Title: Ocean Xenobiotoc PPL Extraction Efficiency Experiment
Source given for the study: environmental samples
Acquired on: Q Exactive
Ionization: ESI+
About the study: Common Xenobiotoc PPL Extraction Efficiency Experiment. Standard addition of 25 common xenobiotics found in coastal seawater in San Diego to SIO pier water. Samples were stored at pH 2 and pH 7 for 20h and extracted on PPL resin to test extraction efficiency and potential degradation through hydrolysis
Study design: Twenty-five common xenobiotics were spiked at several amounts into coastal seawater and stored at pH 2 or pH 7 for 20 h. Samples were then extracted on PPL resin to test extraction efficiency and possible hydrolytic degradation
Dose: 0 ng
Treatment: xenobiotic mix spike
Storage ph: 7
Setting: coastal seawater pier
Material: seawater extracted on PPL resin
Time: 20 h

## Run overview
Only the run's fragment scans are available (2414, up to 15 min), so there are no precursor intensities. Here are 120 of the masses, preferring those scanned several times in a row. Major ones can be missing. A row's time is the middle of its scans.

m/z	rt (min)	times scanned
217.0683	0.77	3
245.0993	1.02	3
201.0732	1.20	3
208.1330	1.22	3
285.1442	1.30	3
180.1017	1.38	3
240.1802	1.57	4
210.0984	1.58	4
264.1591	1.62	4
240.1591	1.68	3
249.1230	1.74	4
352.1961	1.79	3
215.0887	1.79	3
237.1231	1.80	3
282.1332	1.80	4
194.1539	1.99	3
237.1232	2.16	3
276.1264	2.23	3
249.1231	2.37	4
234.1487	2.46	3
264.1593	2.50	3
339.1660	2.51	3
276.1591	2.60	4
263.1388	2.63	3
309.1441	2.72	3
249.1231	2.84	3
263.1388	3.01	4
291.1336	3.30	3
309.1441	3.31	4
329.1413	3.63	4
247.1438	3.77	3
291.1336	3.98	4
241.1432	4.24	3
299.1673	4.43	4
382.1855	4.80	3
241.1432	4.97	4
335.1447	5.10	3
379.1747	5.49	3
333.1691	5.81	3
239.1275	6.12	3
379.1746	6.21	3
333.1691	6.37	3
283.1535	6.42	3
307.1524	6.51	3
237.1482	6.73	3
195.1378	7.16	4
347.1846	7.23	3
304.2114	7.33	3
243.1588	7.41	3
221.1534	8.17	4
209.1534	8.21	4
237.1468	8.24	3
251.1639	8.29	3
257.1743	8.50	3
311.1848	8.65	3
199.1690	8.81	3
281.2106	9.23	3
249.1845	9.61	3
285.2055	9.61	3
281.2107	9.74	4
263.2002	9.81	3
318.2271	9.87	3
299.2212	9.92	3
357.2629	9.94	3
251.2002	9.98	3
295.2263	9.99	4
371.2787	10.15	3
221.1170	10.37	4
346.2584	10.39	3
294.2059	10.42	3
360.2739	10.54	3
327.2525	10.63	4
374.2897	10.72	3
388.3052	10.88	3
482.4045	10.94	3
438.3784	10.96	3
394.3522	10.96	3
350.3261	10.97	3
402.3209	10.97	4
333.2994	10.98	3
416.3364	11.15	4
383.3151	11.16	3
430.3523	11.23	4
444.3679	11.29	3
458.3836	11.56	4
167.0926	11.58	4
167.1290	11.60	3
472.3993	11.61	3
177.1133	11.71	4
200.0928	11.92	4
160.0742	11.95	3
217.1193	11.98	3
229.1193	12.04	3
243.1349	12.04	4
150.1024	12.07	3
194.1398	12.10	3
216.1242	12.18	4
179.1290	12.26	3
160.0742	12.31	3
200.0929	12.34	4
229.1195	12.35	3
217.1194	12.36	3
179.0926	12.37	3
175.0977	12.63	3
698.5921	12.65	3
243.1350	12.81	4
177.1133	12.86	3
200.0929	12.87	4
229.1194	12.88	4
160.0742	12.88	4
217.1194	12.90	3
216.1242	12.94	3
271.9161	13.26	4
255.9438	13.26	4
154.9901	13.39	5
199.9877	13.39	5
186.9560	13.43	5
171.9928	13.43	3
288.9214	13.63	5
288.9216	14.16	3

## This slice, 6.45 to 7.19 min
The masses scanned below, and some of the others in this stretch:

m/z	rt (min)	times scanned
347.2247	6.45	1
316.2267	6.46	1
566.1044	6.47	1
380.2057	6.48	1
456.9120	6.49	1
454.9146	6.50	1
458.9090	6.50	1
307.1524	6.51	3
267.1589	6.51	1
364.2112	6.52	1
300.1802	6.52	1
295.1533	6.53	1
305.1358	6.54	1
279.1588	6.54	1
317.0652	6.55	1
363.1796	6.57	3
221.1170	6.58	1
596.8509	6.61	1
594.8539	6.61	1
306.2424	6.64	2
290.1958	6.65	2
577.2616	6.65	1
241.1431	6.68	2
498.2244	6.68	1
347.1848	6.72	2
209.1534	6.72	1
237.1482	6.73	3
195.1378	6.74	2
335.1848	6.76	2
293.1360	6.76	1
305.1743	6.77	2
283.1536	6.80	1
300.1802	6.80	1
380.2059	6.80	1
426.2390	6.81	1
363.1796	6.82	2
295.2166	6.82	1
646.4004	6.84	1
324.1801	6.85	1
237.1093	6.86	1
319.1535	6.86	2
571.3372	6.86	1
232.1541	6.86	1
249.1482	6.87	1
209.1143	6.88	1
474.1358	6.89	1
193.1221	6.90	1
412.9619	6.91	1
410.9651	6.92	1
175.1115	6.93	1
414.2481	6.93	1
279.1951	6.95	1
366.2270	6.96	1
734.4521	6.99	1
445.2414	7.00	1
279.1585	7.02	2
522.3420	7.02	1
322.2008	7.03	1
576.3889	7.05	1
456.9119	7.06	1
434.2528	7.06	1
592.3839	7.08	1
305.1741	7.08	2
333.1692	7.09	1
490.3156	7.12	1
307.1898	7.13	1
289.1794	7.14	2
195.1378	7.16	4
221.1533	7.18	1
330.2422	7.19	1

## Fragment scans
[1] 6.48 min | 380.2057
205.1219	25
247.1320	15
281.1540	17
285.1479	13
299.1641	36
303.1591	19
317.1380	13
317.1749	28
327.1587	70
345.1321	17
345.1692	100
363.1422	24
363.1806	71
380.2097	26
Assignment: C20H30NO6+; most likely C20H26O6 as [M+NH4]+. No structure assigned.

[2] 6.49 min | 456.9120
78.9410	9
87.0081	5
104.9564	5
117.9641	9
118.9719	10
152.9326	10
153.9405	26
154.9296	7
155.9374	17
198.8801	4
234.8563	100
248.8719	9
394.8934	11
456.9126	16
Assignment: Reads as inorganic or metal-containing ion.

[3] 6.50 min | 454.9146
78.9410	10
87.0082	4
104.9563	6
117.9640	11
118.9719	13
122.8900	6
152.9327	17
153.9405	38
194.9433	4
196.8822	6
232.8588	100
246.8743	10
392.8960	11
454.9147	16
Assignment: Reads as inorganic or metal-containing ion.

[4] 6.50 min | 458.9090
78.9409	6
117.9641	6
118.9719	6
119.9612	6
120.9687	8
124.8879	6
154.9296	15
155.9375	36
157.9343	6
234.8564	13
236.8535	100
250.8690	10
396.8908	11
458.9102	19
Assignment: Reads as inorganic or metal-containing ion.

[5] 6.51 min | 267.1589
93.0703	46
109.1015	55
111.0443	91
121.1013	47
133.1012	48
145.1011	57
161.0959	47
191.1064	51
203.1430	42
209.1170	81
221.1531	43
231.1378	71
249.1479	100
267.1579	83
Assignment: Losses from the precursor: 2 H2O to 231.1378, CH2O2 to 221.1531, CH2O2 + H2O to 203.1430. Fragments with one fitting formula: 145.1011 C11H13+, 111.0443 C6H7O2+, 109.1015 C8H13+, 93.0703 C7H9+. Formula: undetermined. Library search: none.

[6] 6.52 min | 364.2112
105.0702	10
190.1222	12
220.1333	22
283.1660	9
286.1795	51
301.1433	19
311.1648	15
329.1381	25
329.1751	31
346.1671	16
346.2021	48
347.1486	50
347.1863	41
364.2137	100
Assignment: Ion formula C20H30NO5+; adduct and structure open.
Assigned peaks:
105.0702 C8H9+
190.1222 C12H16NO+
220.1333 C13H18NO2+
301.1433 C18H21O4+
311.1648 C20H23O3+ (loss of 2 H2O + NH3)
329.1751 C20H25O4+ (loss of H2O + NH3)
346.2021 C20H28NO4+ (loss of H2O)
347.1863 C20H27O5+ (loss of NH3)
364.2137 precursor

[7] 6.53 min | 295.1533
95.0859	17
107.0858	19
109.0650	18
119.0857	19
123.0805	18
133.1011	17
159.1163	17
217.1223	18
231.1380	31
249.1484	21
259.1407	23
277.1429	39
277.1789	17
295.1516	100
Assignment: Losses from the precursor: H2O to 277.1429, CH2O2 to 249.1484, CH2O2 + H2O to 231.1380. Fragments with one fitting formula: 119.0857 C9H11+, 109.0650 C7H9O+, 107.0858 C8H11+, 95.0859 C7H11+. Formula: undetermined. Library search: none.

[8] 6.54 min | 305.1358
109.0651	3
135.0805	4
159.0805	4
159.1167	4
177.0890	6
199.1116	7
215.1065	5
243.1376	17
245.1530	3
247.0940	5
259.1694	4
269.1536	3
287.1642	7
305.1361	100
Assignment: Tentative composition C15H22NaO5+.
Assigned peaks:
109.0651 C7H9O+
135.0805 C9H11O+
159.0805 C11H11O+
159.1167 C12H15+
177.0890 C9H14NaO2+
199.1116 C14H15O+
215.1065 C14H15O2+
247.0940 C12H16NaO4+ (loss of C3H6O)
305.1361 precursor

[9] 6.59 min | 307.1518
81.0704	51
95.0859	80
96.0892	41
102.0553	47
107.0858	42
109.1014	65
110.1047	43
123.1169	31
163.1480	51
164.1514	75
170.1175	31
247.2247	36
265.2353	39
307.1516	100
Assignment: Tentative composition C15H24NaO5+. A better scan would help confirm this.

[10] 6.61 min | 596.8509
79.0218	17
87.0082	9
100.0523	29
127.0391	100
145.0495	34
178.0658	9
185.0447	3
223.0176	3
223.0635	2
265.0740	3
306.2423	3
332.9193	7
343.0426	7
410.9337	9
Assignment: Fragments with one fitting formula: 127.0391 C6H7O3+, 87.0082 C3H3O3+. Formula: undetermined. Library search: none.

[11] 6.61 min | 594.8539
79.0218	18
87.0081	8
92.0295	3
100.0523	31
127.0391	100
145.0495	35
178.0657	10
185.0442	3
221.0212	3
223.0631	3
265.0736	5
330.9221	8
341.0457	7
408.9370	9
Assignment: Fragments with one fitting formula: 127.0391 C6H7O3+, 87.0081 C3H3O3+. Formula: undetermined. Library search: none.

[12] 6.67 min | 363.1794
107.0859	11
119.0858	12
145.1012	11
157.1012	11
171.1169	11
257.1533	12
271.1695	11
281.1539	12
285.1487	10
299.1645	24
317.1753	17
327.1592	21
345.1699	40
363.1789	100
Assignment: C20H27O6+; most likely C20H26O6 as [M+H]+. No structure assigned.
Assigned peaks:
107.0859 C8H11+
119.0858 C9H11+
145.1012 C11H13+
157.1012 C12H13+
171.1169 C13H15+
257.1533 C17H21O2+
271.1695 C18H23O2+ (loss of C2H4O4)
281.1539 C19H21O2+
285.1487 C18H21O3+ (loss of C2H6O3)
299.1645 C19H23O3+ (loss of CH2O2 + H2O)
317.1753 C19H25O4+ (loss of CH2O2)
327.1592 C20H23O4+ (loss of 2 H2O)
345.1699 C20H25O5+ (loss of H2O)
363.1789 precursor

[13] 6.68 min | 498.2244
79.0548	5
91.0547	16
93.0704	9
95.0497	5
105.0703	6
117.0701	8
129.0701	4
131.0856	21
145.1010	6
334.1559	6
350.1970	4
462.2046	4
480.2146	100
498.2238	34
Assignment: Losses from the precursor: H2O to 480.2146. Fragments with one fitting formula: 145.1010 C11H13+, 131.0856 C10H11+, 117.0701 C9H9+, 105.0703 C8H9+, 95.0497 C6H7O+, 93.0704 C7H9+, 91.0547 C7H7+, 79.0548 C6H7+. Often a marker: 91.0547 (benzyl or tropylium); isomers are possible. Formula candidates: C29H33NNaO5+ 0.24. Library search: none.

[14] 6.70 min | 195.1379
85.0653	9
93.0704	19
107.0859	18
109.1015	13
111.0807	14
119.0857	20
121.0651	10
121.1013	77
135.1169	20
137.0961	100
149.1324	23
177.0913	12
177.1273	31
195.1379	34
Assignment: Ion formula C12H19O2+; adduct and structure open.
Assigned peaks:
85.0653 C5H9O+
93.0704 C7H9+
107.0859 C8H11+ (loss of C4H8O2)
109.1015 C8H13+ (loss of C4H6O2)
111.0807 C7H11O+ (loss of C5H8O)
119.0857 C9H11+ (loss of C3H8O2)
121.0651 C8H9O+ (loss of C4H10O)
135.1169 C10H15+ (loss of C2H4O2)
137.0961 C9H13O+ (loss of C3H6O)
149.1324 C11H17+ (loss of CH2O2)
177.1273 C12H17O+ (loss of H2O)
195.1379 precursor

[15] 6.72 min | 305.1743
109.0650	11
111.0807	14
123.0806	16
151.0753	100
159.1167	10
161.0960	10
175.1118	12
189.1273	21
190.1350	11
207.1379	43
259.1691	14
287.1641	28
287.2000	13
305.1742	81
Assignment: Ion formula C18H25O4+; adduct and structure open.
Assigned peaks:
109.0650 C7H9O+
111.0807 C7H11O+
151.0753 C9H11O2+
159.1167 C12H15+
161.0960 C11H13O+
175.1118 C12H15O+
189.1273 C13H17O+
190.1350 C13H18O+•
207.1379 C13H19O2+ (loss of C5H6O2)
259.1691 C17H23O2+ (loss of CH2O2)
287.1641 C18H23O3+ (loss of H2O)
305.1742 precursor

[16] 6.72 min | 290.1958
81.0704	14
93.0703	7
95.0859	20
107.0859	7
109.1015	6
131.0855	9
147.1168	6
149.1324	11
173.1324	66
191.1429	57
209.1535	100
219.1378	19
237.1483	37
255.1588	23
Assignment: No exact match. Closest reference: FA 13:1;O2 methyl ester ([M+NH4]+ 276.2169), shifted by +13.9793 (+O -H2). (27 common, 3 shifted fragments) Formula C14H24O5, [M+NH4]+. The scaffold is a hypothesis.
Assigned peaks:
81.0704 C6H9+
93.0703 C7H9+
95.0859 C7H11+
107.0859 C8H11+
109.1015 C8H13+
131.0855 C10H11+
147.1168 C11H15+
149.1324 C11H17+
173.1324 C13H17+
191.1429 C13H19O+
209.1535 C13H21O2+
237.1483 C14H21O3+ (loss of 2 H2O + NH3)
255.1588 C14H23O4+ (loss of H2O + NH3)

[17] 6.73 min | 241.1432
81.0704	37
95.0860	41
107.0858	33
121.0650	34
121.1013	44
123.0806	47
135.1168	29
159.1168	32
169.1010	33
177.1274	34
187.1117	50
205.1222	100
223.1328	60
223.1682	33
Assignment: Ion formula C13H21O4+; adduct and structure open.
Assigned peaks:
81.0704 C6H9+
95.0860 C7H11+
107.0858 C8H11+
121.0650 C8H9O+
135.1168 C10H15+
159.1168 C12H15+
169.1010 C13H13+
177.1274 C12H17O+ (loss of CH2O2 + H2O)
187.1117 C13H15O+ (loss of 3 H2O)
205.1222 C13H17O2+ (loss of 2 H2O)
223.1328 C13H19O3+ (loss of H2O)

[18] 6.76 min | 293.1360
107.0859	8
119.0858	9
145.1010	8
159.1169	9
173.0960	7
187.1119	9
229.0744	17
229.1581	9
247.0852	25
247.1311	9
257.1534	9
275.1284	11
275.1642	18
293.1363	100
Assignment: Tentative composition C14H22NaO5+. A better scan would help confirm this.
Assigned peaks:
107.0859 C8H11+
119.0858 C9H11+
145.1010 C11H13+
159.1169 C12H15+
173.0960 C12H13O+
187.1119 C13H15O+
247.1311 C13H20NaO3+ (loss of CH2O2)
293.1363 precursor

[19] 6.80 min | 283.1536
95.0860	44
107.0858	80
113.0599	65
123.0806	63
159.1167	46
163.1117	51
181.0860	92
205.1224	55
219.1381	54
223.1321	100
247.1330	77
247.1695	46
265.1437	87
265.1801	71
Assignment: C15H23O5+; most likely C15H22O5 as [M+H]+. No structure assigned.
Assigned peaks:
95.0860 C7H11+
107.0858 C8H11+
113.0599 C6H9O2+
159.1167 C12H15+
163.1117 C11H15O+
181.0860 C10H13O3+
205.1224 C13H17O2+ (loss of C2H6O3)
219.1381 C14H19O2+ (loss of CH2O2 + H2O)
247.1330 C15H19O3+ (loss of 2 H2O)
265.1437 C15H21O4+ (loss of H2O)

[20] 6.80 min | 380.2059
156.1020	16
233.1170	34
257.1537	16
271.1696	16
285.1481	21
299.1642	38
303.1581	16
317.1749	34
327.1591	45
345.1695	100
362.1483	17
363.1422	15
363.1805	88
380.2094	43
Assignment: C20H30NO6+; most likely C20H26O6 as [M+NH4]+. No structure assigned.
Assigned peaks:
156.1020 C8H14NO2+
233.1170 C14H17O3+
257.1537 C17H21O2+
271.1696 C18H23O2+
299.1642 C19H23O3+
317.1749 C19H25O4+ (loss of CH5NO2)
327.1591 C20H23O4+ (loss of 2 H2O + NH3)
345.1695 C20H25O5+ (loss of H2O + NH3)
363.1805 C20H27O6+ (loss of NH3)
380.2094 precursor

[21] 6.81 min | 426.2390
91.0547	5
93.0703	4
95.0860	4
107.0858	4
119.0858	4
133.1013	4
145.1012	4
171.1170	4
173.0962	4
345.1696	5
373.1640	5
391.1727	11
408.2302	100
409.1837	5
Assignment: Losses from the precursor: H2O to 408.2302. Formula candidates: C22H37NO5P+ 0.50; C24H32N3O4+ 0.47. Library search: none.

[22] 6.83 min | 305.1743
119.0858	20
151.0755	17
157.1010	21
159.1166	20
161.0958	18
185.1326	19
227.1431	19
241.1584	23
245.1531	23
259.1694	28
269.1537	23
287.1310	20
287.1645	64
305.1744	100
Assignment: Ion formula C18H25O4+; adduct and structure open.
Assigned peaks:
119.0858 C9H11+
151.0755 C9H11O2+
157.1010 C12H13+
159.1166 C12H15+
161.0958 C11H13O+
185.1326 C14H17+
227.1431 C16H19O+ (loss of C2H6O3)
241.1584 C17H21O+ (loss of CH2O2 + H2O)
259.1694 C17H23O2+ (loss of CH2O2)
269.1537 C18H21O2+ (loss of 2 H2O)
287.1645 C18H23O3+ (loss of H2O)
305.1744 precursor

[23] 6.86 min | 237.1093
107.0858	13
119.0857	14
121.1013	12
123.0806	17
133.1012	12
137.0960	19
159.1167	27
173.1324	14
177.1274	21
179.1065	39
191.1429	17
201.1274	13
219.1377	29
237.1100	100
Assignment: Tentative composition C11H18NaO4+.
Assigned peaks:
107.0858 C8H11+
119.0857 C9H11+
137.0960 C9H13O+
179.1065 C11H15O2+
237.1100 precursor

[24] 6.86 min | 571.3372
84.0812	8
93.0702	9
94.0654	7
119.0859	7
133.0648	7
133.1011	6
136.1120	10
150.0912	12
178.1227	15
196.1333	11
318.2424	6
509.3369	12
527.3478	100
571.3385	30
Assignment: C32H47N2O7+; most likely C32H46N2O7 as [M+H]+. No structure assigned.
Assigned peaks:
84.0812 C5H10N+
93.0702 C7H9+
94.0654 C6H8N+
119.0859 C9H11+
133.0648 C9H9O+
136.1120 C9H14N+
150.0912 C9H12NO+
178.1227 C11H16NO+
196.1333 C11H18NO2+
527.3478 C31H47N2O5+ (loss of CO2)
571.3385 precursor

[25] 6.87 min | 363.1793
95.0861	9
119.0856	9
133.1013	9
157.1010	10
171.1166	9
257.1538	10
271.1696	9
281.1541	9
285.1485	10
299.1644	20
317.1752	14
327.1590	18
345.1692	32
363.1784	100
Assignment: Losses from the precursor: H2O to 345.1692, 2 H2O to 327.1590, CH2O2 to 317.1752, CH2O2 + H2O to 299.1644. Fragments with one fitting formula: 119.0856 C9H11+, 95.0861 C7H11+. Formula: undetermined. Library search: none.

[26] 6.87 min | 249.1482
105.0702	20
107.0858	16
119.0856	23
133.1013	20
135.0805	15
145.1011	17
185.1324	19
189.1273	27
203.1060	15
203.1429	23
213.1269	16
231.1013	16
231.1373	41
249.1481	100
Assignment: C15H21O3+; most likely C15H20O3 as [M+H]+. No structure assigned. Class: Prenol lipids.
Assigned peaks:
105.0702 C8H9+
107.0858 C8H11+
119.0856 C9H11+
135.0805 C9H11O+
145.1011 C11H13+
185.1324 C14H17+ (loss of CH2O2 + H2O)
189.1273 C13H17O+ (loss of C2H4O2)
203.1429 C14H19O+ (loss of CH2O2)
249.1481 precursor

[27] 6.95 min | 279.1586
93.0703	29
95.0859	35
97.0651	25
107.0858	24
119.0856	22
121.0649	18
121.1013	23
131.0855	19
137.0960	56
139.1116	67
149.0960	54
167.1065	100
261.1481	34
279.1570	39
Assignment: Ion formula C16H23O4+; adduct and structure open.
Assigned peaks:
93.0703 C7H9+
95.0859 C7H11+
97.0651 C6H9O+
107.0858 C8H11+
119.0856 C9H11+
121.0649 C8H9O+
131.0855 C10H11+
137.0960 C9H13O+
139.1116 C9H15O+
149.0960 C10H13O+
167.1065 C10H15O2+
279.1570 precursor

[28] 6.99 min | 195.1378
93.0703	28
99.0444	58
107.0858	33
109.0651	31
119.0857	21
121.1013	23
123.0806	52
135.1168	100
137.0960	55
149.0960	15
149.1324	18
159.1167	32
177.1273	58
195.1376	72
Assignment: Ion formula C12H19O2+; adduct and structure open.
Assigned peaks:
93.0703 C7H9+
99.0444 C5H7O2+ (loss of C7H12)
107.0858 C8H11+ (loss of C4H8O2)
109.0651 C7H9O+ (loss of C5H10O)
119.0857 C9H11+ (loss of C3H8O2)
135.1168 C10H15+ (loss of C2H4O2)
137.0960 C9H13O+ (loss of C3H6O)
149.0960 C10H13O+ (loss of C2H6O)
149.1324 C11H17+ (loss of CH2O2)
159.1167 C12H15+ (loss of 2 H2O)
177.1273 C12H17O+ (loss of H2O)
195.1376 precursor

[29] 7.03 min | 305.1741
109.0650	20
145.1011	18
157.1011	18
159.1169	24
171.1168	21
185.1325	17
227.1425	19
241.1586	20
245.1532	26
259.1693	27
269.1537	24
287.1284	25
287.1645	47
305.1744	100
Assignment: Ion formula C18H25O4+; adduct and structure open.
Assigned peaks:
109.0650 C7H9O+
145.1011 C11H13+
157.1011 C12H13+
159.1169 C12H15+
171.1168 C13H15+
185.1325 C14H17+
241.1586 C17H21O+ (loss of CH2O2 + H2O)
245.1532 C16H21O2+ (loss of C2H4O2)
259.1693 C17H23O2+ (loss of CH2O2)
269.1537 C18H21O2+ (loss of 2 H2O)
287.1645 C18H23O3+ (loss of H2O)
305.1744 precursor

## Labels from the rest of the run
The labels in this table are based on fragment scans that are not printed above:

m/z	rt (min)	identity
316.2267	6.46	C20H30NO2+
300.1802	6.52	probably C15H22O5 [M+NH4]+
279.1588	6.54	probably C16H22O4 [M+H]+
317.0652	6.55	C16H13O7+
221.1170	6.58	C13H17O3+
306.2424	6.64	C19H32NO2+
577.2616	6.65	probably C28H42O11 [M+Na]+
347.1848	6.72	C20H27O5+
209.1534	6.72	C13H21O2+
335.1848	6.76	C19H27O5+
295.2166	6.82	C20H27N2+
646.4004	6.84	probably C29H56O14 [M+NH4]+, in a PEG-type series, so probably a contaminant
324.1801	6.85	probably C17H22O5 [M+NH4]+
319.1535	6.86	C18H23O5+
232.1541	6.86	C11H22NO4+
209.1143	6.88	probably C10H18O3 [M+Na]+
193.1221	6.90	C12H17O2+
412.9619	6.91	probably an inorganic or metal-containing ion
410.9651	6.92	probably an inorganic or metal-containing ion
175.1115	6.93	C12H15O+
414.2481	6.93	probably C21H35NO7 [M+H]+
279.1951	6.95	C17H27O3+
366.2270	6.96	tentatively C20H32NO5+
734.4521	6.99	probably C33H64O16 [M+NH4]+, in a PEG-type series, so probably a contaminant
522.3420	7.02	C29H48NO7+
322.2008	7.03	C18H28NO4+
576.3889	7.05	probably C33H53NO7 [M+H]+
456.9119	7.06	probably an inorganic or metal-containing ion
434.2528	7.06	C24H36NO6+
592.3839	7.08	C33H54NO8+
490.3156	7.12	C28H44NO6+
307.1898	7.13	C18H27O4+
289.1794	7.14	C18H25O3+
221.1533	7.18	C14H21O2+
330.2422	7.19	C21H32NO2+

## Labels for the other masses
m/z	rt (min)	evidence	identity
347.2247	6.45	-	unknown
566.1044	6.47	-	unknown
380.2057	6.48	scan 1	probably C20H26O6 [M+NH4]+
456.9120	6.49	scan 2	probably an inorganic or metal-containing ion
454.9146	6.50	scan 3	probably an inorganic or metal-containing ion
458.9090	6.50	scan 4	probably an inorganic or metal-containing ion
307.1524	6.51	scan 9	tentatively C15H24NaO5+
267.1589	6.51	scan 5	unknown
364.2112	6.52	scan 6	C20H30NO5+
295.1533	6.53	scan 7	unknown
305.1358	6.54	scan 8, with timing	probably [M+Na]+ of the molecule that gives 300.1802 (C15H22O5)
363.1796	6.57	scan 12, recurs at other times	probably C20H26O6 [M+H]+ (perhaps background, or a peak's tail)
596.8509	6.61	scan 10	unknown
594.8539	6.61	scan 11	unknown
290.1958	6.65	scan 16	probably C14H24O5 [M+NH4]+
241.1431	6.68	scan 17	C13H21O4+
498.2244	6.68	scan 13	unknown
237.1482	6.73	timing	probably [M+H-2H2O]+ of the molecule that gives 290.1958 (C14H24O5)
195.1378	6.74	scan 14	C12H19O2+
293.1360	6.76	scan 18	tentatively C14H22NaO5+
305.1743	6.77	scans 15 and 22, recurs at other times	C18H25O4+ (perhaps background, or a peak's tail)
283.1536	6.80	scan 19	probably C15H22O5 [M+H]+
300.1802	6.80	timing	probably [M+NH4]+ of the molecule that gives 283.1536 (C15H22O5)
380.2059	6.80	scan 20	probably C20H26O6 [M+NH4]+
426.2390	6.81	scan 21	unknown
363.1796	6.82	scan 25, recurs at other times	unknown (perhaps background, or a peak's tail)
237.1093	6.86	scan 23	tentatively C11H18NaO4+
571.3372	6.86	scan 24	probably C32H46N2O7 [M+H]+
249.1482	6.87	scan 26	probably C15H20O3 [M+H]+
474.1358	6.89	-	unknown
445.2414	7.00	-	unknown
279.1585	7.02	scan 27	C16H23O4+
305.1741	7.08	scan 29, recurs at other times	C18H25O4+ (perhaps background, or a peak's tail)
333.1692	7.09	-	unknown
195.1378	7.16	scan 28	C12H19O2+

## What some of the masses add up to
- At 6.52 min, 2 masses probably come from one molecule, C15H22O5: 300.1802 [M+NH4]+ and 305.1358 [M+Na]+.
- At 6.65 min, 2 masses probably come from one molecule, C14H24O5: 290.1958 [M+NH4]+ and 237.1482 [M+H-2H2O]+.
- At 6.80 min, 2 masses probably come from one molecule, C15H22O5: 283.1536 [M+H]+ and 300.1802 [M+NH4]+.